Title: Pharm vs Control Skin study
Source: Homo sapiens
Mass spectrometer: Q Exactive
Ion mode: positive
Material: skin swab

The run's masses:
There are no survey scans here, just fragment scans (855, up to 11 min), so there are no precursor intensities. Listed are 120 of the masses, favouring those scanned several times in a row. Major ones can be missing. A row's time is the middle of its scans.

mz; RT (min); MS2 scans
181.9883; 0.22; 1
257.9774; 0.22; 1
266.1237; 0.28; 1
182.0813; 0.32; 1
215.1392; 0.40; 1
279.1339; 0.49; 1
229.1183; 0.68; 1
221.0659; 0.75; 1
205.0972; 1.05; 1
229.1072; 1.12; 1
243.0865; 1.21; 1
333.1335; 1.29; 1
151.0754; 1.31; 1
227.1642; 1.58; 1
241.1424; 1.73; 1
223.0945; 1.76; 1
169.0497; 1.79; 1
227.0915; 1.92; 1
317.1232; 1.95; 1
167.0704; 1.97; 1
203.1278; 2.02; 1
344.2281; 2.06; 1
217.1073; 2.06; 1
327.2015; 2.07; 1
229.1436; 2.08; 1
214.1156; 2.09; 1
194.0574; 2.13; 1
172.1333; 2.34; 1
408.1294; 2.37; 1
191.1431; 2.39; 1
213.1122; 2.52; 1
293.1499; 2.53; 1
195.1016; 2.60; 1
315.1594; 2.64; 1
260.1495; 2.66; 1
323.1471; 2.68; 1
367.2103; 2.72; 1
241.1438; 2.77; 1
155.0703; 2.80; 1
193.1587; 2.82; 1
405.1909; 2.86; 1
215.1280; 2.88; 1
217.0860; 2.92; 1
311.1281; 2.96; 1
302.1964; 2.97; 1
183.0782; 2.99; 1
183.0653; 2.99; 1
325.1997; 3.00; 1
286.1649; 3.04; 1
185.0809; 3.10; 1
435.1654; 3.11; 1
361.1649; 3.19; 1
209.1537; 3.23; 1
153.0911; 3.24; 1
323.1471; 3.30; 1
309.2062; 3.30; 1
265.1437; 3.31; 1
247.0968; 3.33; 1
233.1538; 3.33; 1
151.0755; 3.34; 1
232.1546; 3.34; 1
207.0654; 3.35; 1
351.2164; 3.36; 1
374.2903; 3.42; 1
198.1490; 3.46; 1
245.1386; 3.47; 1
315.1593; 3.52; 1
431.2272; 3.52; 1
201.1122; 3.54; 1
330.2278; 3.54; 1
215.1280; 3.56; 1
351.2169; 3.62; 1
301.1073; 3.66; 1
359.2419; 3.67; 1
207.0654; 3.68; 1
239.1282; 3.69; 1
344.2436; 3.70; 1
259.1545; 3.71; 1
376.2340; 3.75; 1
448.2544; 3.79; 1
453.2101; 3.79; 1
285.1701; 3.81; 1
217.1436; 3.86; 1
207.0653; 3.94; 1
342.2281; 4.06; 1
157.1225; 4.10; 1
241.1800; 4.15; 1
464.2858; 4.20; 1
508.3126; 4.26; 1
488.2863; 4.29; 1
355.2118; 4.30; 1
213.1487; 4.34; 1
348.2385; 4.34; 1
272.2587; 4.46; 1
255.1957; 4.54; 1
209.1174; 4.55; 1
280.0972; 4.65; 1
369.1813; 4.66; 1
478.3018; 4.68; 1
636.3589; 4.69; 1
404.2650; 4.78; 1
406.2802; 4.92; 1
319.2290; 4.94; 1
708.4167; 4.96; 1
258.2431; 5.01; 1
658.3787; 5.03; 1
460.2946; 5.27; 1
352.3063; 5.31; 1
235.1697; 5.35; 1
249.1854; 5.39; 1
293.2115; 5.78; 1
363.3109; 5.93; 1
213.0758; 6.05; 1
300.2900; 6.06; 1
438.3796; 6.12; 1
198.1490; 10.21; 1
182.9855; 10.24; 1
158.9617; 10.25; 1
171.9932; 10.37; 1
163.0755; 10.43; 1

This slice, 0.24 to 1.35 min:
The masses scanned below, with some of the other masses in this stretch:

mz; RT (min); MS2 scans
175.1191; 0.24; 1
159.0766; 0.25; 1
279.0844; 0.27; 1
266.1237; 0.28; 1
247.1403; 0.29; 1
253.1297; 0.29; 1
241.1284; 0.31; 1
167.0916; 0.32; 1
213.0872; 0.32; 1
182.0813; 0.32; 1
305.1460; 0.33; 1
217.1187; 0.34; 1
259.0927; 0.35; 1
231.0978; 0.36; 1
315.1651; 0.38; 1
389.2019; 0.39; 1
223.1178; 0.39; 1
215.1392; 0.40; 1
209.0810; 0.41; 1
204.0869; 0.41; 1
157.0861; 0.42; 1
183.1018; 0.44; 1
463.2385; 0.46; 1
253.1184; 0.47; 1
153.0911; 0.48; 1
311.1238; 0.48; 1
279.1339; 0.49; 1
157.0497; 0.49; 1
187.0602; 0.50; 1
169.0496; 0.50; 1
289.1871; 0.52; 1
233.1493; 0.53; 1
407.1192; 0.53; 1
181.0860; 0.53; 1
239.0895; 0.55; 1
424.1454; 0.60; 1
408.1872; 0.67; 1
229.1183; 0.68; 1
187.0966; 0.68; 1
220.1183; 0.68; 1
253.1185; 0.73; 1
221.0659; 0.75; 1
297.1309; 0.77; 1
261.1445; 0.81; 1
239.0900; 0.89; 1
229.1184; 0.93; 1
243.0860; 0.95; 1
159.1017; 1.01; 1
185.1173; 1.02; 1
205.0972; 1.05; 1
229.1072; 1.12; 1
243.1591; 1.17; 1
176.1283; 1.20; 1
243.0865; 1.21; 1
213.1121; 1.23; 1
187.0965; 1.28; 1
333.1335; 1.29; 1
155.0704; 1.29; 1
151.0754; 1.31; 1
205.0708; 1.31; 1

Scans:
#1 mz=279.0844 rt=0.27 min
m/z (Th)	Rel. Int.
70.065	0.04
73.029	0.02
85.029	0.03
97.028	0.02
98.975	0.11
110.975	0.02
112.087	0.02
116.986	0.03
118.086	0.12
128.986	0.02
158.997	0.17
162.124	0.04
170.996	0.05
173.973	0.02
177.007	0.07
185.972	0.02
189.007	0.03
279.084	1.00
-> Small ions: 162.124 C6H16N3O2+, 118.086 C5H12NO2+, 112.087 C5H10N3+, 97.028 C5H5O2+, 85.029 C4H5O2+, 73.029 C3H5O2+, 70.065 C4H8N+.

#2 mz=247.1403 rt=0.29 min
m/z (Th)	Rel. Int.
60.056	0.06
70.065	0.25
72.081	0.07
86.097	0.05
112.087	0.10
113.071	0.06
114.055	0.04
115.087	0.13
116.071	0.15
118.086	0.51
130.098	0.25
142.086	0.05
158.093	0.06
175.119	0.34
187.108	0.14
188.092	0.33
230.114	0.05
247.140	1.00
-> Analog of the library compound (CCC(=O)NC(CCCN=C(N)N)C(=O)O); mass difference +15.9949, +O. (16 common, 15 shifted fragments) Ion C9H19N4O4+, neutral C9H18N4O4. Likely change: an extra oxygen (hydroxylated or oxidized form). The link is tentative.
Assigned peaks:
m/z 70.065 C4H8N+
m/z 72.081 C4H10N+
m/z 112.087 C5H10N3+
m/z 113.071 C5H9N2O+
m/z 115.087 C5H11N2O+
m/z 116.071 C5H10NO2+
m/z 130.098 C5H12N3O+
m/z 142.086 C7H12NO2+
m/z 158.093 C6H12N3O2+ loss of C3H7NO2
m/z 175.119 C6H15N4O2+ loss of C3H4O2
m/z 187.108 C8H15N2O3+ loss of CH4N2O
m/z 188.092 C8H14NO4+ loss of CH5N3
m/z 230.114 C9H16N3O4+ loss of NH3
m/z 247.140 C9H19N4O4+ precursor

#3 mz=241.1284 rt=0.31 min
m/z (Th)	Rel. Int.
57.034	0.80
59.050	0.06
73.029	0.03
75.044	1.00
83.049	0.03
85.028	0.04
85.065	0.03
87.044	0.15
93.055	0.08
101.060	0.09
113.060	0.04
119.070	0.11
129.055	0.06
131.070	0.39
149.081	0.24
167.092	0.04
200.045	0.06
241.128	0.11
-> C9H21O7+; most likely C9H20O7 as [M+H]+. No structure assigned.
Possible structures for C9H20O7 [M+H]+ (probability):
0.24 OCC(O)COCC(O)COCC(O)CO
0.05 OCC(O)COCC(CO)OCC(O)CO
0.05 OCC(O)COCC(O)COC(CO)CO
0.04 OCC(CO)OCC(O)COC(CO)CO
0.03 OCC(CO)OCC(CO)OC(CO)CO
0.59 none of these
Assigned peaks:
m/z 57.034 C3H5O+
m/z 59.050 C3H7O+
m/z 75.044 C3H7O2+
m/z 87.044 C4H7O2+
m/z 93.055 C3H9O3+
m/z 101.060 C5H9O2+
m/z 113.060 C6H9O2+
m/z 119.070 C5H11O3+
m/z 129.055 C6H9O3+
m/z 131.070 C6H11O3+
m/z 149.081 C6H13O4+ loss of C3H8O3
m/z 167.092 C6H15O5+ loss of C3H6O2
m/z 241.128 C9H21O7+ precursor

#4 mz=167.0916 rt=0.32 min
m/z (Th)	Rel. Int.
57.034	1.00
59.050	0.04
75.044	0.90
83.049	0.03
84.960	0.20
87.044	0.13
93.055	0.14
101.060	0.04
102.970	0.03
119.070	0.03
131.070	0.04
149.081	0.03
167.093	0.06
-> Likely Diglycerol, OCC(O)COCC(O)CO (C6H14O5, [M+H]+). Class: Glycerolipids.
Possible structures for C6H14O5 [M+H]+ (probability):
0.72 Diglycerol, OCC(O)COCC(O)CO
0.28 none of these
Assigned peaks:
m/z 57.034 C3H5O+
m/z 75.044 C3H7O2+ loss of C3H8O3
m/z 87.044 C4H7O2+
m/z 93.055 C3H9O3+ loss of C3H6O2
m/z 101.060 C5H9O2+
m/z 167.093 C6H15O5+ precursor

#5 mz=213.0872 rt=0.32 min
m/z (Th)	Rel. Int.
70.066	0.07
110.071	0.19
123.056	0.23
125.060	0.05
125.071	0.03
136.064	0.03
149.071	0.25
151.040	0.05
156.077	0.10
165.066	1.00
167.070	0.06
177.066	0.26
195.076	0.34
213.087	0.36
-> Ion formula C9H13N2O4+; adduct and structure open.
Possible structures (probability):
0.19 O=c1nccc(C2CC(O)C(CO)O2)[nH]1 as [M+H]+
0.16 CC(=O)c1ncc(C(O)C(O)C(O)CO)[nH]1 as [M+H-H2O]+
0.10 2-(hydroxymethyl)-5-pyrimidin-4-yloxolane-3,4-diol, OCC1OC(c2ccncn2)C(O)C1O as [M+H]+
0.05 O=c1ncc(C2CC(O)C(CO)O2)c[nH]1 as [M+H]+
0.04 2-(hydroxymethyl)-5-pyrazin-2-yloxolane-3,4-diol, OCC1OC(c2cnccn2)C(O)C1O as [M+H]+
0.46 none of these
Assigned peaks:
m/z 70.066 C4H8N+
m/z 123.056 C6H7N2O+ loss of C3H6O3
m/z 149.071 C8H9N2O+ loss of CH2O2 + H2O
m/z 151.040 C8H7O3+ loss of CH6N2O
m/z 165.066 C8H9N2O2+ loss of CH4O2
m/z 177.066 C9H9N2O2+ loss of 2 H2O
m/z 195.076 C9H11N2O3+ loss of H2O
m/z 213.087 C9H13N2O4+ precursor

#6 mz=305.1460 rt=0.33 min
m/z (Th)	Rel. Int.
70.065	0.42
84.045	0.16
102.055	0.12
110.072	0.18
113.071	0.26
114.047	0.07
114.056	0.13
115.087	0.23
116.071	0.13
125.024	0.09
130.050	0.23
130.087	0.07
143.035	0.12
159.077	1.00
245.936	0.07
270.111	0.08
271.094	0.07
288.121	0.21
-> Likely gamma-glutamylcitrulline, NC(=O)NCCCC(NC(=O)CCC(N)C(=O)O)C(=O)O (C11H20N4O6, [M+H]+). Class: Carboxylic acids and derivatives.
Possible structures for C11H20N4O6 [M+H]+ (probability):
0.74 gamma-glutamylcitrulline, NC(=O)NCCCC(NC(=O)CCC(N)C(=O)O)C(=O)O
0.26 none of these
Assigned peaks:
m/z 70.065 C4H8N+
m/z 84.045 C4H6NO+
m/z 102.055 C4H8NO2+
m/z 110.072 C5H8N3+
m/z 113.071 C5H9N2O+
m/z 114.056 C5H8NO2+
m/z 115.087 C5H11N2O+
m/z 116.071 C5H10NO2+
m/z 125.024 C6H5O3+
m/z 130.050 C5H8NO3+
m/z 130.087 C6H12NO2+
m/z 159.077 C6H11N2O3+

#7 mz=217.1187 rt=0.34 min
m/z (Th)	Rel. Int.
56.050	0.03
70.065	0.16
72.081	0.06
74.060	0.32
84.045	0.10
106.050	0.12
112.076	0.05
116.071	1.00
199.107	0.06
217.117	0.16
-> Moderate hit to H-thr-pro-oh, CC(O)C(N)C(=O)N1CCCC1C(=O)O; C9H16N2O4 as [M+H]+. The formula is firmer than the structure.
Assigned peaks:
m/z 56.050 C3H6N+
m/z 70.065 C4H8N+
m/z 72.081 C4H10N+
m/z 74.060 C3H8NO+
m/z 84.045 C4H6NO+
m/z 116.071 C5H10NO2+
m/z 199.107 C9H15N2O3+ loss of H2O
m/z 217.117 C9H17N2O4+ precursor

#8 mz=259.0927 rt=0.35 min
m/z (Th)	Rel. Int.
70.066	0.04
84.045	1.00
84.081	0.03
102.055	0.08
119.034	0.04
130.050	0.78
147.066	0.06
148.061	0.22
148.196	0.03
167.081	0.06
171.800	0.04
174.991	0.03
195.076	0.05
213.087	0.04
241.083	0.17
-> Ion formula C10H15N2O6+; adduct and structure open. Class: Carboxylic acids and derivatives.
Assigned peaks:
m/z 70.066 C4H8N+
m/z 84.045 C4H6NO+
m/z 102.055 C4H8NO2+
m/z 119.034 C4H7O4+
m/z 130.050 C5H8NO3+
m/z 147.066 C6H11O4+
m/z 148.061 C5H10NO4+
m/z 167.081 C8H11N2O2+ loss of C2H4O4
m/z 195.076 C9H11N2O3+ loss of CH2O2 + H2O
m/z 213.087 C9H13N2O4+ loss of CH2O2
m/z 241.083 C10H13N2O5+ loss of H2O

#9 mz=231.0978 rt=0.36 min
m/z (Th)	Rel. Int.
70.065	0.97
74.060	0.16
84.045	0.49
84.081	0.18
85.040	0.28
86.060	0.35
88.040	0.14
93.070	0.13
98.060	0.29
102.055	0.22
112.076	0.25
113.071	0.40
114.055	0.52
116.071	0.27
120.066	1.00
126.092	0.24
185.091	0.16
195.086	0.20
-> Ion formula C9H15N2O5+; adduct and structure open. Class: Carboxylic acids and derivatives.
Assigned peaks:
m/z 70.065 C4H8N+
m/z 74.060 C3H8NO+
m/z 84.045 C4H6NO+
m/z 84.081 C5H10N+
m/z 85.040 C3H5N2O+
m/z 86.060 C4H8NO+
m/z 88.040 C3H6NO2+
m/z 93.070 C7H9+
m/z 98.060 C5H8NO+
m/z 102.055 C4H8NO2+
m/z 112.076 C6H10NO+
m/z 113.071 C5H9N2O+
m/z 114.055 C5H8NO2+
m/z 116.071 C5H10NO2+
m/z 120.066 C4H10NO3+
m/z 126.092 C7H12NO+

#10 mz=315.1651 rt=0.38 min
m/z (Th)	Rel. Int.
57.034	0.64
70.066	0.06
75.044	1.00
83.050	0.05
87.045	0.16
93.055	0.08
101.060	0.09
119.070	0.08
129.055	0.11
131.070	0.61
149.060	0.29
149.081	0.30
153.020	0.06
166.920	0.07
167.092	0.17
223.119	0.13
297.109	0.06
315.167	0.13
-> C12H27O9+; most likely C12H26O9 as [M+H]+. No structure assigned. Class: Glycerolipids.
Possible structures for C12H26O9 [M+H]+ (probability):
0.24 OCC(O)COCC(O)COCC(O)COCC(O)CO
0.12 OCC(O)COCC(O)COCC(CO)OCC(O)CO
0.11 3-[2,3-bis(2,3-dihydroxypropoxy)propoxy]propane-1,2-diol, OCC(O)COCC(COCC(O)CO)OCC(O)CO
0.04 OCC(O)COC(CO)COCC(CO)OCC(O)CO
0.49 none of these
Assigned peaks:
m/z 57.034 C3H5O+
m/z 75.044 C3H7O2+
m/z 83.050 C5H7O+
m/z 87.045 C4H7O2+
m/z 93.055 C3H9O3+
m/z 101.060 C5H9O2+
m/z 119.070 C5H11O3+
m/z 129.055 C6H9O3+
m/z 131.070 C6H11O3+
m/z 149.060 C9H9O2+
m/z 149.081 C6H13O4+
m/z 167.092 C6H15O5+
m/z 315.167 C12H27O9+ precursor

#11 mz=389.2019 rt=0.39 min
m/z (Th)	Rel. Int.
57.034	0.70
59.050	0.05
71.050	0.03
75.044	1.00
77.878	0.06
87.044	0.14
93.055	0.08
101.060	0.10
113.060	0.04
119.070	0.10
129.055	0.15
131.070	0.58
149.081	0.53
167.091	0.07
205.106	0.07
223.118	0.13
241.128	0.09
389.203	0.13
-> C15H33O11+; most likely C15H32O11 as [M+H]+. No structure assigned.
Possible structures for C15H32O11 [M+H]+ (probability):
0.10 OCC(O)COCC(O)COCC(O)COCC(O)COCC(O)CO
0.05 OCC(O)COCC(COCC(CO)OCC(O)CO)OCC(O)CO
0.85 none of these
Assigned peaks:
m/z 57.034 C3H5O+
m/z 59.050 C3H7O+
m/z 75.044 C3H7O2+
m/z 87.044 C4H7O2+
m/z 93.055 C3H9O3+
m/z 101.060 C5H9O2+
m/z 119.070 C5H11O3+
m/z 129.055 C6H9O3+
m/z 131.070 C6H11O3+
m/z 149.081 C6H13O4+
m/z 167.091 C6H15O5+
m/z 205.106 C9H17O5+
m/z 223.118 C9H19O6+
m/z 241.128 C9H21O7+
m/z 389.203 C15H33O11+ precursor

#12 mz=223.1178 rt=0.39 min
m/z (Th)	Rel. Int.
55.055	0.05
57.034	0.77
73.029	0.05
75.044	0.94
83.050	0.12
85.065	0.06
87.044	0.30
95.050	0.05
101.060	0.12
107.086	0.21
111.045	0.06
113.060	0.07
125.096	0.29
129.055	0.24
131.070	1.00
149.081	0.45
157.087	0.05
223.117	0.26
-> C9H19O6+; most likely C9H18O6 as [M+H]+. No structure assigned.
Possible structures for C9H18O6 [M+H]+ (probability):
0.16 OCC(O)COCC1COC(CO)CO1
0.07 OCC(O)COCC(O)COCC1CO1 (in silico)
0.07 3-[3-hydroxy-2-(oxiran-2-ylmethoxy)propoxy]propane-1,2-diol, OCC(O)COCC(CO)OCC1CO1
0.04 OCC(O)COCC1COCC(CO)O1
0.66 none of these
Assigned peaks:
m/z 55.055 C4H7+
m/z 57.034 C3H5O+
m/z 73.029 C3H5O2+
m/z 75.044 C3H7O2+
m/z 83.050 C5H7O+
m/z 85.065 C5H9O+
m/z 87.044 C4H7O2+
m/z 95.050 C6H7O+
m/z 101.060 C5H9O2+
m/z 107.086 C8H11+
m/z 111.045 C6H7O2+
m/z 113.060 C6H9O2+
m/z 125.096 C8H13O+
m/z 129.055 C6H9O3+
m/z 131.070 C6H11O3+ loss of C3H8O3
m/z 149.081 C6H13O4+ loss of C3H6O2
m/z 157.087 C8H13O3+
m/z 223.117 C9H19O6+ precursor

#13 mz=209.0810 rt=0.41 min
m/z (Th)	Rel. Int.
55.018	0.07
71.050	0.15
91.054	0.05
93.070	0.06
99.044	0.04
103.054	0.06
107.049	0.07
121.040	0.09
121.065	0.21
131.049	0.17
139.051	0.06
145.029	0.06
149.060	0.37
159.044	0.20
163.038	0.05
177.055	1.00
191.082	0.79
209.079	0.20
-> Ion formula C11H13O4+; adduct and structure open.
Assigned peaks:
m/z 55.018 C3H3O+
m/z 71.050 C4H7O+
m/z 91.054 C7H7+
m/z 93.070 C7H9+
m/z 99.044 C5H7O2+
m/z 103.054 C8H7+
m/z 107.049 C7H7O+
m/z 121.065 C8H9O+ loss of C3H4O3
m/z 131.049 C9H7O+ loss of C2H6O3
m/z 145.029 C9H5O2+
m/z 149.060 C9H9O2+ loss of C2H4O2
m/z 159.044 C10H7O2+
m/z 163.038 C9H7O3+ loss of C2H6O
m/z 177.055 C10H9O3+ loss of CH4O
m/z 209.079 C11H13O4+ precursor

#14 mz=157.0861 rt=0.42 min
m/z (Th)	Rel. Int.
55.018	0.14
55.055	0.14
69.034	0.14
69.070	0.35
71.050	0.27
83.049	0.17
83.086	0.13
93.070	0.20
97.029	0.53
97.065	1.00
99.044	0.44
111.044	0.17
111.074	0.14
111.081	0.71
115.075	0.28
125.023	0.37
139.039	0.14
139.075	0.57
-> Ion formula C8H13O3+; adduct and structure open.
Assigned peaks:
m/z 55.018 C3H3O+
m/z 55.055 C4H7+
m/z 69.034 C4H5O+ loss of C4H8O2
m/z 69.070 C5H9+ loss of C3H4O3
m/z 71.050 C4H7O+ loss of C4H6O2
m/z 83.049 C5H7O+ loss of C3H6O2
m/z 83.086 C6H11+ loss of C2H2O3
m/z 93.070 C7H9+ loss of CH2O2 + H2O
m/z 97.029 C5H5O2+ loss of C3H8O
m/z 97.065 C6H9O+ loss of C2H4O2
m/z 99.044 C5H7O2+ loss of C3H6O
m/z 111.044 C6H7O2+ loss of C2H6O
m/z 111.081 C7H11O+ loss of CH2O2
m/z 115.075 C6H11O2+ loss of C2H2O
m/z 139.075 C8H11O2+ loss of H2O

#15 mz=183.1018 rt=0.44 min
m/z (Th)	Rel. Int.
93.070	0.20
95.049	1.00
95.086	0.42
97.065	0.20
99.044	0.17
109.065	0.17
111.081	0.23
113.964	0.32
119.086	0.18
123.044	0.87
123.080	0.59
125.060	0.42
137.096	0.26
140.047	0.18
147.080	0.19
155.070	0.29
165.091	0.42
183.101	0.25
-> Ion formula C10H15O3+; adduct and structure open.
Assigned peaks:
m/z 93.070 C7H9+ loss of C3H6O3
m/z 95.049 C6H7O+ loss of C4H8O2
m/z 95.086 C7H11+ loss of C3H4O3
m/z 97.065 C6H9O+ loss of C4H6O2
m/z 99.044 C5H7O2+ loss of C5H8O
m/z 109.065 C7H9O+ loss of C3H6O2
m/z 111.081 C7H11O+ loss of C3H4O2
m/z 119.086 C9H11+ loss of CH2O2 + H2O
m/z 123.044 C7H7O2+ loss of C3H8O
m/z 125.060 C7H9O2+ loss of C3H6O
m/z 137.096 C9H13O+ loss of CH2O2
m/z 140.047 C7H8O3+•
m/z 147.080 C10H11O+ loss of 2 H2O
m/z 155.070 C8H11O3+ loss of C2H4
m/z 165.091 C10H13O2+ loss of H2O
m/z 183.101 C10H15O3+ precursor

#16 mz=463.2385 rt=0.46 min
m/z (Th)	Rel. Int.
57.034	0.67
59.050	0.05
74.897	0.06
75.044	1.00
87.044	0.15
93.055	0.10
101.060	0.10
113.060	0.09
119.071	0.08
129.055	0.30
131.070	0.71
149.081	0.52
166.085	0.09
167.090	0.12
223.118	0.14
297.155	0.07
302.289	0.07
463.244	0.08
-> C18H39O13+; most likely C18H38O13 as [M+H]+. No structure assigned. Class: Glycerolipids.
Possible structures for C18H38O13 [M+H]+ (probability):
0.28 OCC(O)COCC(O)COCC(O)COCC(O)COCC(O)COCC(O)CO
0.04 OCC(O)COCC(COCC(COCC(O)CO)OCC(O)CO)OCC(O)CO
0.04 OCC(CO)OCC(COC(CO)CO)OC(COC(CO)CO)COC(CO)CO
0.64 none of these
Assigned peaks:
m/z 57.034 C3H5O+
m/z 59.050 C3H7O+
m/z 75.044 C3H7O2+
m/z 87.044 C4H7O2+
m/z 93.055 C3H9O3+
m/z 101.060 C5H9O2+
m/z 113.060 C6H9O2+
m/z 119.071 C5H11O3+
m/z 129.055 C6H9O3+
m/z 131.070 C6H11O3+
m/z 149.081 C6H13O4+
m/z 223.118 C9H19O6+
m/z 297.155 C12H25O8+
m/z 463.244 C18H39O13+ precursor

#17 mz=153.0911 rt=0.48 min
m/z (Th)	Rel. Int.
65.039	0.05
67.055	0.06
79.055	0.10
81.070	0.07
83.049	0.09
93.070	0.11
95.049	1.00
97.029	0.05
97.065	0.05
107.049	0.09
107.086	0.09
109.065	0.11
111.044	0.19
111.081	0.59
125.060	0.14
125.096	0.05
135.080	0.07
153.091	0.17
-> Ion formula C9H13O2+; adduct and structure open.
Assigned peaks:
m/z 65.039 C5H5+ loss of C4H8O2
m/z 67.055 C5H7+ loss of C4H6O2
m/z 79.055 C6H7+ loss of C3H6O2
m/z 81.070 C6H9+ loss of C3H4O2
m/z 83.049 C5H7O+ loss of C4H6O
m/z 93.070 C7H9+ loss of C2H4O2
m/z 95.049 C6H7O+ loss of C3H6O
m/z 97.029 C5H5O2+ loss of C4H8
m/z 97.065 C6H9O+ loss of C3H4O
m/z 107.049 C7H7O+ loss of C2H6O
m/z 107.086 C8H11+ loss of CH2O2
m/z 109.065 C7H9O+ loss of C2H4O
m/z 111.044 C6H7O2+ loss of C3H6
m/z 111.081 C7H11O+ loss of C2H2O
m/z 125.060 C7H9O2+ loss of C2H4
m/z 125.096 C8H13O+ loss of CO
m/z 135.080 C9H11O+ loss of H2O
m/z 153.091 C9H13O2+ precursor

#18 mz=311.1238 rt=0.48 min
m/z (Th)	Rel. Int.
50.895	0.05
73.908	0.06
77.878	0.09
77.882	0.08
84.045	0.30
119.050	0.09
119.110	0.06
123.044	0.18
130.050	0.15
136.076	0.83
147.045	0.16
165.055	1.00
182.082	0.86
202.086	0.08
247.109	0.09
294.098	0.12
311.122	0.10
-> [M+H]+, C14H18N2O6, NC(CCC(O)=NC(Cc1ccc(O)cc1)C(=O)O)C(=O)O, Glutamyltyrosine [level 2]. Compound class: Carboxylic acids and derivatives.
Assigned peaks:
m/z 84.045 C4H6NO+
m/z 119.050 C8H7O+
m/z 123.044 C7H7O2+
m/z 130.050 C5H8NO3+
m/z 136.076 C8H10NO+ tyrosine immonium
m/z 147.045 C9H7O2+
m/z 165.055 C9H9O3+
m/z 182.082 C9H12NO3+
m/z 202.086 C12H12NO2+
m/z 294.098 C14H16NO6+ loss of NH3
m/z 311.122 C14H19N2O6+ precursor

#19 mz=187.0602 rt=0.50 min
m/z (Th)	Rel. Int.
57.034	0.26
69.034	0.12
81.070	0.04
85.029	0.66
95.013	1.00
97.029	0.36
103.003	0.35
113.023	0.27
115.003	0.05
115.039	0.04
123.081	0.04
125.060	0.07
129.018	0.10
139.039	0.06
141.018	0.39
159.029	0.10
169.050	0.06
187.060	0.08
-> C8H11O5+; most likely C8H10O5 as [M+H]+. No structure assigned.
Assigned peaks:
m/z 57.034 C3H5O+
m/z 69.034 C4H5O+
m/z 81.070 C6H9+
m/z 85.029 C4H5O2+
m/z 95.013 C5H3O2+ loss of C3H8O3
m/z 97.029 C5H5O2+ loss of C3H6O3
m/z 103.003 C3H3O4+ loss of C5H8O
m/z 113.023 C5H5O3+ loss of C3H6O2
m/z 115.003 C4H3O4+ loss of C4H8O
m/z 125.060 C7H9O2+ loss of CH2O3
m/z 129.018 C5H5O4+ loss of C3H6O
m/z 139.039 C7H7O3+ loss of CH4O2
m/z 141.018 C6H5O4+ loss of C2H6O
m/z 159.029 C6H7O5+ loss of C2H4
m/z 169.050 C8H9O4+ loss of H2O
m/z 187.060 C8H11O5+ precursor

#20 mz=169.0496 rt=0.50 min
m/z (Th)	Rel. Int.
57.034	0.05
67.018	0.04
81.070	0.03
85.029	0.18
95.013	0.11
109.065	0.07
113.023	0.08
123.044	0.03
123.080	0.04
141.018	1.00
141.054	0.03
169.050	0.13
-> Appears at about the same time as scan 19, and the two masses fit one molecule, C8H10O5, as [M+H]+ there and [M+H-H2O]+ here. The ion is then C8H9O4+.
Assigned peaks:
m/z 57.034 C3H5O+
m/z 85.029 C4H5O2+ loss of C4H4O2
m/z 95.013 C5H3O2+ loss of C3H6O2
m/z 113.023 C5H5O3+ loss of C3H4O
m/z 141.018 C6H5O4+ loss of C2H4
m/z 169.050 C8H9O4+ precursor

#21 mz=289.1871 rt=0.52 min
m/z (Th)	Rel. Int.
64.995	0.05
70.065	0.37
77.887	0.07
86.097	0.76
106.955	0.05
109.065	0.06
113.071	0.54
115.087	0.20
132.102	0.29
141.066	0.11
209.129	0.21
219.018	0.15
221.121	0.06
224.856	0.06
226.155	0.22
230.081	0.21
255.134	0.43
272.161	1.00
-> C12H25N4O4+; most likely C12H24N4O4 as [M+H]+. No structure assigned. Class: Carboxylic acids and derivatives.
Possible structures for C12H24N4O4 [M+H]+ (probability):
0.08 CCC(C)C(NC(=O)C(N)CCCNC(N)=O)C(=O)O (in silico)
0.05 CC(C)CC(NC(=O)C(N)CCCNC(N)=O)C(=O)O (in silico)
0.87 none of these
Assigned peaks:
m/z 70.065 C4H8N+
m/z 86.097 C5H12N+
m/z 109.065 C7H9O+
m/z 113.071 C5H9N2O+
m/z 115.087 C5H11N2O+
m/z 132.102 C6H14NO2+
m/z 141.066 C6H9N2O2+
m/z 209.129 C11H17N2O2+
m/z 226.155 C11H20N3O2+ loss of CH5NO2
m/z 272.161 C12H22N3O4+ loss of NH3

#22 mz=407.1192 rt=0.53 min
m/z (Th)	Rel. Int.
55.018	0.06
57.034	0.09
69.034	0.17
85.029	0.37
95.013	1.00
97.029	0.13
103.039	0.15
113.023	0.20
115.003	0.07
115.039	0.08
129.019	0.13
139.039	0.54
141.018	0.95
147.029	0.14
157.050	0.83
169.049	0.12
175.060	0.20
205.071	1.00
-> Formula only (level 4): C16H22O12, [M+H]+.
Assigned peaks:
m/z 55.018 C3H3O+
m/z 57.034 C3H5O+
m/z 69.034 C4H5O+
m/z 85.029 C4H5O2+
m/z 95.013 C5H3O2+
m/z 97.029 C5H5O2+
m/z 103.039 C4H7O3+
m/z 113.023 C5H5O3+
m/z 115.003 C4H3O4+
m/z 115.039 C5H7O3+
m/z 129.019 C5H5O4+
m/z 139.039 C7H7O3+
m/z 141.018 C6H5O4+
m/z 147.029 C5H7O5+
m/z 157.050 C7H9O4+
m/z 169.049 C8H9O4+
m/z 175.060 C7H11O5+
m/z 205.071 C8H13O6+

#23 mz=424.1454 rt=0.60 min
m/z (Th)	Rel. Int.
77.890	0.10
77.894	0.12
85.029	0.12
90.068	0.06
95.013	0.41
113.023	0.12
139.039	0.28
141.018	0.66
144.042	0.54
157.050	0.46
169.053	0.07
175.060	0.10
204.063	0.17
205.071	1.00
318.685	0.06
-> Appears at about the same time as scan 22, and the two masses fit one molecule, C16H22O12, as [M+H]+ there and [M+NH4]+ here. From this scan alone: Tentative formulas, best first: C16H26NO12+ 0.88. If C16H26NO12+: fragments: 205.071 C8H13O6+, 175.060 C7H11O5+, 157.050 C7H9O4+, 141.018 C6H5O4+, 139.039 C7H7O3+, 113.023 C5H5O3+, 95.013 C5H3O2+, 85.029 C4H5O2+.

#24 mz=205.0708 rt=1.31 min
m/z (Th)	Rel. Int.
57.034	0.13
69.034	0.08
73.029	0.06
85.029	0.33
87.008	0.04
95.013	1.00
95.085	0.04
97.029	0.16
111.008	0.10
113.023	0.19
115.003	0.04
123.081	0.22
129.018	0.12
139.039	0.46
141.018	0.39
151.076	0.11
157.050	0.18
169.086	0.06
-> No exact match. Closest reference: ascorbic acid, OCC(O)c1oc(O)c(O)c1O ([M+H]+ 177.0394), shifted by +28.0313 (+C2H4). (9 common, 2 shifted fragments) Formula C8H12O6, [M+H]+. The formula is firmer than the structure.
Assigned peaks:
m/z 57.034 C3H5O+
m/z 69.034 C4H5O+
m/z 73.029 C3H5O2+
m/z 85.029 C4H5O2+
m/z 95.013 C5H3O2+
m/z 97.029 C5H5O2+
m/z 111.008 C5H3O3+
m/z 113.023 C5H5O3+ loss of C3H8O3
m/z 129.018 C5H5O4+ loss of C3H8O2
m/z 139.039 C7H7O3+
m/z 141.018 C6H5O4+
m/z 157.050 C7H9O4+ loss of CH4O2

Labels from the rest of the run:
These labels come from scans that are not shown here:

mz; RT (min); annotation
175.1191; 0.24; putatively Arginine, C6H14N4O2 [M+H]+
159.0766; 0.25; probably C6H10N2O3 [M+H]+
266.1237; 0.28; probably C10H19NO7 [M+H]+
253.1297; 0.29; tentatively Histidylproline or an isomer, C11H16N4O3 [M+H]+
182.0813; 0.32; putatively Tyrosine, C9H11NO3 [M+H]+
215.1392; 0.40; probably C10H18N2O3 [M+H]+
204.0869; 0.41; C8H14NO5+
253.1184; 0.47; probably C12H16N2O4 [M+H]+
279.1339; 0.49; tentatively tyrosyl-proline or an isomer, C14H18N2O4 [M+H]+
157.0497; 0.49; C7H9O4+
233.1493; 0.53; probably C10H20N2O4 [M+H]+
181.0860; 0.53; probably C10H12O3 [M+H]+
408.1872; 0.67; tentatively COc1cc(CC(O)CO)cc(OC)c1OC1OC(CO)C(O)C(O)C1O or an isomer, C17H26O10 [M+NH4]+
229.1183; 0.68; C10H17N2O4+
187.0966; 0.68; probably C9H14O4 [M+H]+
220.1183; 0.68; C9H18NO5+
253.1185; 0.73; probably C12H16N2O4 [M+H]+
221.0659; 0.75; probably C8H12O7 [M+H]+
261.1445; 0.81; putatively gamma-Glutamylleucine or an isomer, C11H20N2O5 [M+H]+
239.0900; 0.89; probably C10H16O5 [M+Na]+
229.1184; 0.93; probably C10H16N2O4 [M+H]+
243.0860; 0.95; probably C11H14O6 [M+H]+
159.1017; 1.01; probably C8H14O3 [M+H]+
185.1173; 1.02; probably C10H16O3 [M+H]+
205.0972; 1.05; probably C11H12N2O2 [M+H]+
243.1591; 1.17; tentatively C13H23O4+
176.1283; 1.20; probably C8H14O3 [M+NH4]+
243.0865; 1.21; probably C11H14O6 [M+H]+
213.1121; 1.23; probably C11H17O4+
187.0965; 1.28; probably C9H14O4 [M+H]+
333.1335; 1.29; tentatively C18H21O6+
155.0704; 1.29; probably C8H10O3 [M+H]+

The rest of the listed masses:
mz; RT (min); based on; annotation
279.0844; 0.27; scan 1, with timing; probably [M+K]+ of the molecule that gives 241.1284 (C9H20O7)
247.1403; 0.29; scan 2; C9H19N4O4+
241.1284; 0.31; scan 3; probably C9H20O7 [M+H]+
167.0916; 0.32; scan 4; likely Diglycerol, C6H14O5 [M+H]+
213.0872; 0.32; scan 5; C9H13N2O4+
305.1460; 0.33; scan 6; likely gamma-glutamylcitrulline, C11H20N4O6 [M+H]+
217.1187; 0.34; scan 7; tentatively H-thr-pro-oh or an isomer, C9H16N2O4 [M+H]+
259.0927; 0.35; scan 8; C10H15N2O6+
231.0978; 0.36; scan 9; C9H15N2O5+
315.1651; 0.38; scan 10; probably C12H26O9 [M+H]+
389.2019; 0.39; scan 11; probably C15H32O11 [M+H]+
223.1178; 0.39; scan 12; probably C9H18O6 [M+H]+
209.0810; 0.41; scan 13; C11H13O4+
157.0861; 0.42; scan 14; C8H13O3+
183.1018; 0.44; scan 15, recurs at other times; C10H15O3+ (perhaps background, or a peak's tail)
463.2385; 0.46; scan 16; probably C18H38O13 [M+H]+
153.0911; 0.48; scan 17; C9H13O2+
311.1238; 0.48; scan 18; putatively Glutamyltyrosine, C14H18N2O6 [M+H]+
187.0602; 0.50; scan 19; probably C8H10O5 [M+H]+
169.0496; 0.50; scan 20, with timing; probably [M+H-H2O]+ of the molecule that gives 187.0602 (C8H10O5)
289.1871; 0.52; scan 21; probably C12H24N4O4 [M+H]+
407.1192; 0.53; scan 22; probably C16H22O12 [M+H]+
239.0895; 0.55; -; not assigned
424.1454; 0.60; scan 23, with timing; probably [M+NH4]+ of the molecule that gives 407.1192 (C16H22O12)
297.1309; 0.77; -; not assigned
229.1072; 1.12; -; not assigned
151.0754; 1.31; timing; probably [M+H-2H2O]+ of the molecule that gives 187.0965 (C9H14O4)
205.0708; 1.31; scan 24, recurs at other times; probably C8H12O6 [M+H]+ (perhaps background, or a peak's tail)

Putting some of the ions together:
- At 0.31 min, 2 masses probably come from one molecule, C9H20O7: 241.1284 [M+H]+ and 279.0844 [M+K]+.
- At 0.50 min, 2 masses probably come from one molecule, C8H10O5: 187.0602 [M+H]+ and 169.0496 [M+H-H2O]+.
- At 0.53 min, 2 masses probably come from one molecule, C16H22O12: 407.1192 [M+H]+ and 424.1454 [M+NH4]+.
- At 1.28 min, 2 masses probably come from one molecule, C9H14O4: 187.0965 [M+H]+ and 151.0754 [M+H-2H2O]+.